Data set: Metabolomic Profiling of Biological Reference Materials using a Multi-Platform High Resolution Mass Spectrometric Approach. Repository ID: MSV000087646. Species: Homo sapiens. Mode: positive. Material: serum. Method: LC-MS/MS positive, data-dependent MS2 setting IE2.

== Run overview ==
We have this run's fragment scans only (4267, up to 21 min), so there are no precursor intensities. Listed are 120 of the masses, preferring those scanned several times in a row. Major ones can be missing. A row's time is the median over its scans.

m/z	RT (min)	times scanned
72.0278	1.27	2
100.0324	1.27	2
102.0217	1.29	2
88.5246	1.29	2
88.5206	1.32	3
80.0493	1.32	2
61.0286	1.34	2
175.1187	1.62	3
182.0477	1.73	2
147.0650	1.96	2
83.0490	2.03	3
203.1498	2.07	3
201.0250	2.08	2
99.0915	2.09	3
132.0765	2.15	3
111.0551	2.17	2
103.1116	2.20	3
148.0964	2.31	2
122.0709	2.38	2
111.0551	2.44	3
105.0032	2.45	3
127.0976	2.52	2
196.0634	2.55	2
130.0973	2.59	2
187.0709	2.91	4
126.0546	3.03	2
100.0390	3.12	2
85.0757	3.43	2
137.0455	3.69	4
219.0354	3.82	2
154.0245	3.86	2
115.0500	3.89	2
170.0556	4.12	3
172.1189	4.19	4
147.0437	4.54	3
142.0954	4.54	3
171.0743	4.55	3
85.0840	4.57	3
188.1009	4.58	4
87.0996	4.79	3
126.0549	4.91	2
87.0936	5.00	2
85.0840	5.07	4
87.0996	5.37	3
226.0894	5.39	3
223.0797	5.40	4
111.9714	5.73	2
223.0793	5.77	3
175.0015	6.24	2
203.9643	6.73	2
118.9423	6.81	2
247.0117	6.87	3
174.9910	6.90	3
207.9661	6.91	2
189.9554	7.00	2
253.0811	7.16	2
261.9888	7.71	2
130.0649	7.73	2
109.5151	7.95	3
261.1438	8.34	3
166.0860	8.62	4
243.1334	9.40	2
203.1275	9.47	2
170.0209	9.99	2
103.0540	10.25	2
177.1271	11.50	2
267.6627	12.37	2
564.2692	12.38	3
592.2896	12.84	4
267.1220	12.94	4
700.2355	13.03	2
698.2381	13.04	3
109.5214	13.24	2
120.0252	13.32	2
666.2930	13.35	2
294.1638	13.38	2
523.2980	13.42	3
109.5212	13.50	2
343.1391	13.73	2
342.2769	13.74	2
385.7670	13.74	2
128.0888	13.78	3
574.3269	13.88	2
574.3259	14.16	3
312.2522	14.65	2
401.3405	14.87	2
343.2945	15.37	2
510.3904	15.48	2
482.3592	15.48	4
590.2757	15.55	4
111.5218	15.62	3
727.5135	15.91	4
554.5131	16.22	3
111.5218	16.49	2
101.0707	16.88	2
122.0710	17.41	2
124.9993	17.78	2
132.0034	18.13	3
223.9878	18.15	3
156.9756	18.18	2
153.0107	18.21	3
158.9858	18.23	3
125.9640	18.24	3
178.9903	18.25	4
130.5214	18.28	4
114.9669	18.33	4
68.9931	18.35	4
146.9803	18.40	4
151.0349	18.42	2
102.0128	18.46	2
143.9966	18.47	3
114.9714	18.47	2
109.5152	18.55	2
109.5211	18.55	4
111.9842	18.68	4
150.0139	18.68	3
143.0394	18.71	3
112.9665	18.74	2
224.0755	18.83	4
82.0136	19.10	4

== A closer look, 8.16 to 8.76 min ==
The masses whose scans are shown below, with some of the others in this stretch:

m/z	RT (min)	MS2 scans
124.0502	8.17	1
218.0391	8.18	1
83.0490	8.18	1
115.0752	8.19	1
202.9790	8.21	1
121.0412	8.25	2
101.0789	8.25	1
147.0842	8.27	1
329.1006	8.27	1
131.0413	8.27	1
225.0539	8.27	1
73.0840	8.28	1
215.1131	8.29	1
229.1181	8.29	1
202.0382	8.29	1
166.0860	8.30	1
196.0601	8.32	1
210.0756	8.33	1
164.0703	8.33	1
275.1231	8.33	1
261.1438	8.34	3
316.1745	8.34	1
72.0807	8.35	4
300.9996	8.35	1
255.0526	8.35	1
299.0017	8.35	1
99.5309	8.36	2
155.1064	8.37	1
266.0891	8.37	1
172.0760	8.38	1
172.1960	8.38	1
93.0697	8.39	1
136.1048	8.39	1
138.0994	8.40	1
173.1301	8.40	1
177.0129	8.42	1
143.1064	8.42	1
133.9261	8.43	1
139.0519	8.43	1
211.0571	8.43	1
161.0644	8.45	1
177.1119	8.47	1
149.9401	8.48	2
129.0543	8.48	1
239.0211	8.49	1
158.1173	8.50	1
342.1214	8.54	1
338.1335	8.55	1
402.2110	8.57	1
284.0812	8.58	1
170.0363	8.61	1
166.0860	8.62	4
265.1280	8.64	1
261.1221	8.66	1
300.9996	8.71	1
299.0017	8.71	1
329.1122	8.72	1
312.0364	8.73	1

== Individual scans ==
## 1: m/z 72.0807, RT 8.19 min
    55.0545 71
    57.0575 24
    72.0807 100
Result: C4H10N+; most likely C4H9N as [M+H]+. No structure assigned. Confidence 0.92.
Peak formulas, by exact mass: m/z 55.0545 C4H7+ loss of NH3; m/z 72.0807 C4H10N+ (precursor)
Candidates, with the chance of each: Pyrrolidine, C1CCNC1 as [M+H]+: 0.19; 1-amino-2-methylpropan-2-ol, CC(C)(O)CN as [M+H-H2O]+: 0.05; something else: 0.76

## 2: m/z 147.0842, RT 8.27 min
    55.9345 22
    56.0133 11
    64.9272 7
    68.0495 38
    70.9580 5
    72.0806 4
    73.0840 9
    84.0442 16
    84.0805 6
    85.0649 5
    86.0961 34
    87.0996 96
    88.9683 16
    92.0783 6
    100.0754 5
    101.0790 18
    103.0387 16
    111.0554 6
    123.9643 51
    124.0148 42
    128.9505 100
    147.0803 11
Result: Composition C6H12NO3+; not identified further. The selected precursor is its M+1 isotope peak.

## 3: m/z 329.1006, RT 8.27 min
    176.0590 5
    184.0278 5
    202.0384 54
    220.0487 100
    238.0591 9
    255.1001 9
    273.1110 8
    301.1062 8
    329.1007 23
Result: Formula candidates: C13H18ClN4O4+ 0.09.

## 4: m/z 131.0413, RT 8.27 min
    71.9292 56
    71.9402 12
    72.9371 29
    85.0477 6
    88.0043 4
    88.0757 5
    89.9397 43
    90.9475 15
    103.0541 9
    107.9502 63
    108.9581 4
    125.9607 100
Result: Likely inorganic or metal-containing ion. Confidence 0.80.

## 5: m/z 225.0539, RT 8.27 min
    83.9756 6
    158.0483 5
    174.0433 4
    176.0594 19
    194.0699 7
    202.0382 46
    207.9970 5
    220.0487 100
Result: Likely calcium adduct ion: CaC8H13N2O3+. Confidence 0.65.

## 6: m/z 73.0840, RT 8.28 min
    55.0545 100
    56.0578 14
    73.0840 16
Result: Composition C4H10N+; not identified further. The selected precursor is its M+1 isotope peak. Confidence 0.98.

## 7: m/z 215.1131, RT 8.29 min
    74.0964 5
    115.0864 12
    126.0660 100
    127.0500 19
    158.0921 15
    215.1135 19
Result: C8H15N4O3+; most likely C8H14N4O3 as [M+H]+. No structure assigned. Confidence 0.98.
Peak formulas, by exact mass: m/z 74.0964 C4H12N+; m/z 115.0864 C5H11N2O+; m/z 126.0660 C5H8N3O+ loss of C3H7NO2; m/z 127.0500 C5H7N2O2+ loss of C3H8N2O; m/z 158.0921 C6H12N3O2+ loss of C2H3NO; m/z 215.1135 C8H15N4O3+ (precursor)

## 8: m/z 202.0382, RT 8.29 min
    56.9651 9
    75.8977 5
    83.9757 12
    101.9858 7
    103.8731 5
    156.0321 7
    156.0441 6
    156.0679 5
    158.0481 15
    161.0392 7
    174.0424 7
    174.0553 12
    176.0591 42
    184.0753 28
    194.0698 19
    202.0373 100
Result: Likely calcium adduct ion: CaC6H12NO4+. Confidence 0.83.

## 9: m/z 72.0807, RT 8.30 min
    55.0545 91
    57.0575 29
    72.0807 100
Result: Composition C4H10N+; not identified further. Confidence 1.00.
Peak formulas, by exact mass: m/z 55.0545 C4H7+ loss of NH3; m/z 72.0807 C4H10N+ (precursor)

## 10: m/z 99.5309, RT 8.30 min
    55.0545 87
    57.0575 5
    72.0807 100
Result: Not annotated.

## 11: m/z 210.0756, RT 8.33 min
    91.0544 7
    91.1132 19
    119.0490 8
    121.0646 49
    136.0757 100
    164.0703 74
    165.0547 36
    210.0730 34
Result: [M+H]+ of C10H11NO4; best candidate, uncertain: N-Formyl-tyrosine, O=CNC(Cc1ccc(O)cc1)C(=O)O. Confidence 0.67. Likely class: Carboxylic acids and derivatives.
Peak formulas, by exact mass: m/z 91.0544 C7H7+; m/z 119.0490 C8H7O+ loss of C2H5NO3; m/z 121.0646 C8H9O+ loss of C2H3NO3; m/z 136.0757 C8H10NO+ loss of C2H2O3; m/z 164.0703 C9H10NO2+ loss of CH2O2; m/z 165.0547 C9H9O3+ loss of CH3NO
Candidates for C10H11NO4 [M+H]+, with the chance of each: N-Formyl-tyrosine, O=CNC(Cc1ccc(O)cc1)C(=O)O: 0.67; [5-(2-formamidoethyl)-2-hydroxyphenyl] formate, O=CNCCc1ccc(O)c(OC=O)c1: 0.04; something else: 0.29

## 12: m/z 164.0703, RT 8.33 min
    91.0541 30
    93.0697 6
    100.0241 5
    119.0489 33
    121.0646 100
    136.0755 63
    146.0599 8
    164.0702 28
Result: Level 3: related to the [M+H]+ ion of noroxyhydrastinine, O=C1NCCc2cc3c(cc21)OCO3, with -CO (-27.9949 Da). Ion C9H10NO2+, neutral C9H9NO2. The link is tentative.
Peak formulas, by exact mass: m/z 91.0541 C7H7+ loss of C2H3NO2; m/z 119.0489 C8H7O+ loss of CH3NO; m/z 121.0646 C8H9O+ loss of HNCO; m/z 136.0755 C8H10NO+ loss of CO; m/z 146.0599 C9H8NO+ loss of H2O; m/z 164.0702 C9H10NO2+ (precursor)

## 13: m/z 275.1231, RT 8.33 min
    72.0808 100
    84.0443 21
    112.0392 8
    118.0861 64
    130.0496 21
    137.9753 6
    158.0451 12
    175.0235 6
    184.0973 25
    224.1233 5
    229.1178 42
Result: C11H19N2O6+; most likely C11H18N2O6 as [M+H]+. No structure assigned. Confidence 0.98. Likely class: Carboxylic acids and derivatives.
Peak formulas, by exact mass: m/z 72.0808 C4H10N+; m/z 84.0443 C4H6NO+; m/z 112.0392 C5H6NO2+; m/z 118.0861 C5H12NO2+; m/z 130.0496 C5H8NO3+; m/z 158.0451 C6H8NO4+; m/z 175.0235 C6H7O6+; m/z 184.0973 C9H14NO3+ loss of C2H5NO3; m/z 229.1178 C10H17N2O4+ loss of CH2O2
Candidates for C11H18N2O6 [M+H]+, with the chance of each: CC(C)C(NC(=O)CCC(NC=O)C(=O)O)C(=O)O (in silico): 0.19; something else: 0.81

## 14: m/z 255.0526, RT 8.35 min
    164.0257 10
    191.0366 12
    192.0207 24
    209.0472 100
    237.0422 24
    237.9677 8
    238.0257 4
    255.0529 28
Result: C11H12ClN2O3+; most likely C11H11ClN2O3 as [M+H]+. No structure assigned. Confidence 0.91.
Peak formulas, by exact mass: m/z 164.0257 C9H7ClN+ loss of C2H5NO3; m/z 191.0366 C10H8ClN2+ loss of CH2O2 + H2O; m/z 192.0207 C10H7ClNO+ loss of CH5NO2; m/z 209.0472 C10H10ClN2O+ loss of CH2O2; m/z 237.0422 C11H10ClN2O2+ loss of H2O; m/z 238.0257 C11H9ClNO3+ loss of NH3; m/z 255.0529 C11H12ClN2O3+ (precursor)
Candidates for C11H11ClN2O3 [M+H]+, with the chance of each: NC(CC1C(=O)Nc2cccc(Cl)c21)C(=O)O (in silico): 0.10; NC(CC1C(=O)Nc2ccc(Cl)cc21)C(=O)O (in silico): 0.04; something else: 0.86

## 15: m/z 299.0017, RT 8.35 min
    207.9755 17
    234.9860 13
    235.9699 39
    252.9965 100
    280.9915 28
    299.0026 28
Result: C11H12BrN2O3+; most likely C11H11BrN2O3 as [M+H]+. No structure assigned. Confidence 0.98. Likely class: Indoles and derivatives.
Peak formulas, by exact mass: m/z 207.9755 C9H7BrN+ loss of C2H5NO3; m/z 234.9860 C10H8BrN2+ loss of CH2O2 + H2O; m/z 235.9699 C10H7BrNO+ loss of CH5NO2; m/z 252.9965 C10H10BrN2O+ loss of CH2O2; m/z 280.9915 C11H10BrN2O2+ loss of H2O; m/z 299.0026 C11H12BrN2O3+ (precursor)
Candidates for C11H11BrN2O3 [M+H]+, with the chance of each: NC(CC1C(=O)Nc2c(Br)cccc21)C(=O)O: 0.16; NC(CC1C(=O)Nc2ccc(Br)cc21)C(=O)O (in silico): 0.09; NC(CC1C(=O)Nc2cc(Br)ccc21)C(=O)O (in silico): 0.03; something else: 0.72

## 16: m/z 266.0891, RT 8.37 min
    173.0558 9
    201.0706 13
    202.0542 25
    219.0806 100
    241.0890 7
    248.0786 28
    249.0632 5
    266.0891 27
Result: Losses from the precursor: H2O to 248.0786. By mass alone: 173.0558 C6H9N2O4+.

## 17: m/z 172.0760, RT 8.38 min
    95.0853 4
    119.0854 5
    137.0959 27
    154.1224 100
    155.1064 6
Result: No annotation.

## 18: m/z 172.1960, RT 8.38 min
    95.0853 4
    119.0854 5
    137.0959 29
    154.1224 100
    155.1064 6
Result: No confident match or formula.

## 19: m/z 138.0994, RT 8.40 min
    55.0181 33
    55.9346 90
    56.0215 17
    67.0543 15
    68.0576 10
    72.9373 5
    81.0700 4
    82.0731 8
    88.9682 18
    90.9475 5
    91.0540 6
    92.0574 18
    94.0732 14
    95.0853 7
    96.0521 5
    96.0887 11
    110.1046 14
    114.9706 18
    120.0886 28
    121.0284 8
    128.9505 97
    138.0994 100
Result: Losses from the precursor: H2O to 120.0886, CO to 110.1046, C2H2O to 96.0887, C2H6O to 92.0574.

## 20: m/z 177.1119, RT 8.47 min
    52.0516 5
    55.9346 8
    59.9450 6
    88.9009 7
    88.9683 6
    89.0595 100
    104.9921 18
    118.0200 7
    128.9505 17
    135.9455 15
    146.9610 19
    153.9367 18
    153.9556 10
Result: Composition C8H17O4+; not identified further. Confidence 0.95.
Peak formulas, by exact mass: m/z 89.0595 C4H9O2+ loss of C4H8O2

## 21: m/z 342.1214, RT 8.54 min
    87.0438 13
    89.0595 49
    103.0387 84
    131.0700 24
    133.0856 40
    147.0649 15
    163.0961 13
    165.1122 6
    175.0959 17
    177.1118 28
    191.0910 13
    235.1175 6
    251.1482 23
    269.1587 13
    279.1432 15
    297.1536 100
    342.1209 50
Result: By mass alone: 165.1122 C7H17O4+, 147.0649 C6H11O4+, 133.0856 C6H13O3+, 131.0700 C6H11O3+, 103.0387 C4H7O3+, 89.0595 C4H9O2+, 87.0438 C4H7O2+. Possible markers: 133.0856 (polyethylene glycol unit), 89.0595 (polyethylene glycol unit).

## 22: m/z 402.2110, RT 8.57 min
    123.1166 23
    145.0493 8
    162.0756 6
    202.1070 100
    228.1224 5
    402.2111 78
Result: C19H32NO8+; most likely C19H31NO8 as [M+H]+. No structure assigned. Confidence 0.96. Likely class: Carboxylic acids and derivatives.
Peak formulas, by exact mass: m/z 123.1166 C9H15+; m/z 145.0493 C6H9O4+; m/z 162.0756 C6H12NO4+; m/z 202.1070 C9H16NO4+; m/z 228.1224 C11H18NO4+; m/z 402.2111 C19H32NO8+ (precursor)
Candidates for C19H31NO8 [M+H]+, with the chance of each: CC1(C)CC(OC(=O)CCC(=O)O)CC(C)(C)N1CCOC(=O)CCC(=O)O (in silico): 0.22; something else: 0.78

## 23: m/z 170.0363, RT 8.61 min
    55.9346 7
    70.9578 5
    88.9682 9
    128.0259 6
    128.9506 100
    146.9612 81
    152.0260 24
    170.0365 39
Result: Tentative composition C8H9ClNO+. Much of the strong signal is not assigned to this ion.

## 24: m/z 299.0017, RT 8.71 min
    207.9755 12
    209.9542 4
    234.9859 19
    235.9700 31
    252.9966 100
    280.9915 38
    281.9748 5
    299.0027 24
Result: C11H12BrN2O3+; most likely C11H11BrN2O3 as [M+H]+. No structure assigned. Confidence 0.98. Likely class: Indoles and derivatives.
Peak formulas, by exact mass: m/z 207.9755 C9H7BrN+ loss of C2H5NO3; m/z 209.9542 C8H5BrNO+ loss of C3H7NO2; m/z 234.9859 C10H8BrN2+ loss of CH2O2 + H2O; m/z 235.9700 C10H7BrNO+ loss of CH5NO2; m/z 252.9966 C10H10BrN2O+ loss of CH2O2; m/z 280.9915 C11H10BrN2O2+ loss of H2O; m/z 281.9748 C11H9BrNO3+ loss of NH3; m/z 299.0027 C11H12BrN2O3+ (precursor)
Candidates for C11H11BrN2O3 [M+H]+, with the chance of each: NC(CC1C(=O)Nc2c(Br)cccc21)C(=O)O: 0.16; NC(CC1C(=O)Nc2ccc(Br)cc21)C(=O)O (in silico): 0.09; NC(CC1C(=O)Nc2cc(Br)ccc21)C(=O)O (in silico): 0.03; something else: 0.72

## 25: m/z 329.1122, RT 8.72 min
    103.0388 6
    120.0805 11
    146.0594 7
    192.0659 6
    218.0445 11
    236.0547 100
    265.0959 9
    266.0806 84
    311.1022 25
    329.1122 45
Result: Tentative composition C17H17N2O5+. Confidence 0.61.
Peak formulas, by exact mass: m/z 103.0388 C4H7O3+; m/z 120.0805 C8H10N+; m/z 146.0594 C9H8NO+; m/z 192.0659 C10H10NO3+; m/z 218.0445 C11H8NO4+; m/z 236.0547 C11H10NO5+ loss of C6H7N; m/z 265.0959 C16H13N2O2+ loss of CH2O2 + H2O; m/z 266.0806 C16H12NO3+ loss of CH5NO2; m/z 311.1022 C17H15N2O4+ loss of H2O; m/z 329.1122 C17H17N2O5+ (precursor)

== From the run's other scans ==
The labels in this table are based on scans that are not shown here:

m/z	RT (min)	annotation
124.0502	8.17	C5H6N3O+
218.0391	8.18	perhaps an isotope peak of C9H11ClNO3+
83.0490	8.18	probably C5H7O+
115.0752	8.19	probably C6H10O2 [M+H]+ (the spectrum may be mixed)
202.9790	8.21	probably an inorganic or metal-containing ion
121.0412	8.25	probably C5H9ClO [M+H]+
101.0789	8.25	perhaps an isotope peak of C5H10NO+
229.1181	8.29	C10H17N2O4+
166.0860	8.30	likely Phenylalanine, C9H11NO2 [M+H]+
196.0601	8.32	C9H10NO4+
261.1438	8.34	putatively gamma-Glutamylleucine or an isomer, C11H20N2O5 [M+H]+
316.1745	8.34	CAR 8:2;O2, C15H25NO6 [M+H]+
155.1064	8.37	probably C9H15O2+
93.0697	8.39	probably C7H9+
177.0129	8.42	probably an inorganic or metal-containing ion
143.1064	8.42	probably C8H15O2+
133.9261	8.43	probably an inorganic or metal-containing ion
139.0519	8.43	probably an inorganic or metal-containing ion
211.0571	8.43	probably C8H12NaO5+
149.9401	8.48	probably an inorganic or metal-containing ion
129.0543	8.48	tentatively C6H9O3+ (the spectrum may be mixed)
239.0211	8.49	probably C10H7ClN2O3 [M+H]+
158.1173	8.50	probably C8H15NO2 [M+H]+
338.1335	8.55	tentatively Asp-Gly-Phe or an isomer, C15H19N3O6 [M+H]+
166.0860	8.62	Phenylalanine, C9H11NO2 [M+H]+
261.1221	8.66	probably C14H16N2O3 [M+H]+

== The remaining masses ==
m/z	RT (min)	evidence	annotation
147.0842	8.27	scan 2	perhaps an isotope peak of C6H12NO3+
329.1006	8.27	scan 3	unlabelled
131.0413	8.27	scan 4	probably an inorganic or metal-containing ion
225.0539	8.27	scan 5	probably a calcium adduct ion
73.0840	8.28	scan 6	perhaps an isotope peak of C4H10N+
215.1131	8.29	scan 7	probably C8H14N4O3 [M+H]+
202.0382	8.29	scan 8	probably a calcium adduct ion
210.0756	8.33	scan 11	tentatively N-Formyl-tyrosine, C10H11NO4 [M+H]+
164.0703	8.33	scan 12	probably C9H9NO2 [M+H]+
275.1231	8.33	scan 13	probably C11H18N2O6 [M+H]+
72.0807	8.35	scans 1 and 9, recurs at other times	probably C4H9N [M+H]+ (perhaps background, or a peak's tail)
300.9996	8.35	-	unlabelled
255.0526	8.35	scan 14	probably C11H11ClN2O3 [M+H]+
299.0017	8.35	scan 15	probably C11H11BrN2O3 [M+H]+
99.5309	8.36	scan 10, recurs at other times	unlabelled (perhaps background, or a peak's tail)
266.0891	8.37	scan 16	unlabelled
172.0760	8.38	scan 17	unlabelled
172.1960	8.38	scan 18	unlabelled
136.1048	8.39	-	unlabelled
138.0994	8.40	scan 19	unlabelled
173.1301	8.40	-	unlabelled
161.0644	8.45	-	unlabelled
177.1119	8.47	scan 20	C8H17O4+
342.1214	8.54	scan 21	unlabelled
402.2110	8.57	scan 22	probably C19H31NO8 [M+H]+
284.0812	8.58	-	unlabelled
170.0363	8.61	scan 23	tentatively C8H9ClNO+ (the spectrum may be mixed)
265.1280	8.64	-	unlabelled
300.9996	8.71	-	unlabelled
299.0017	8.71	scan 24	probably C11H11BrN2O3 [M+H]+
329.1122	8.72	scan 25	tentatively C17H17N2O5+
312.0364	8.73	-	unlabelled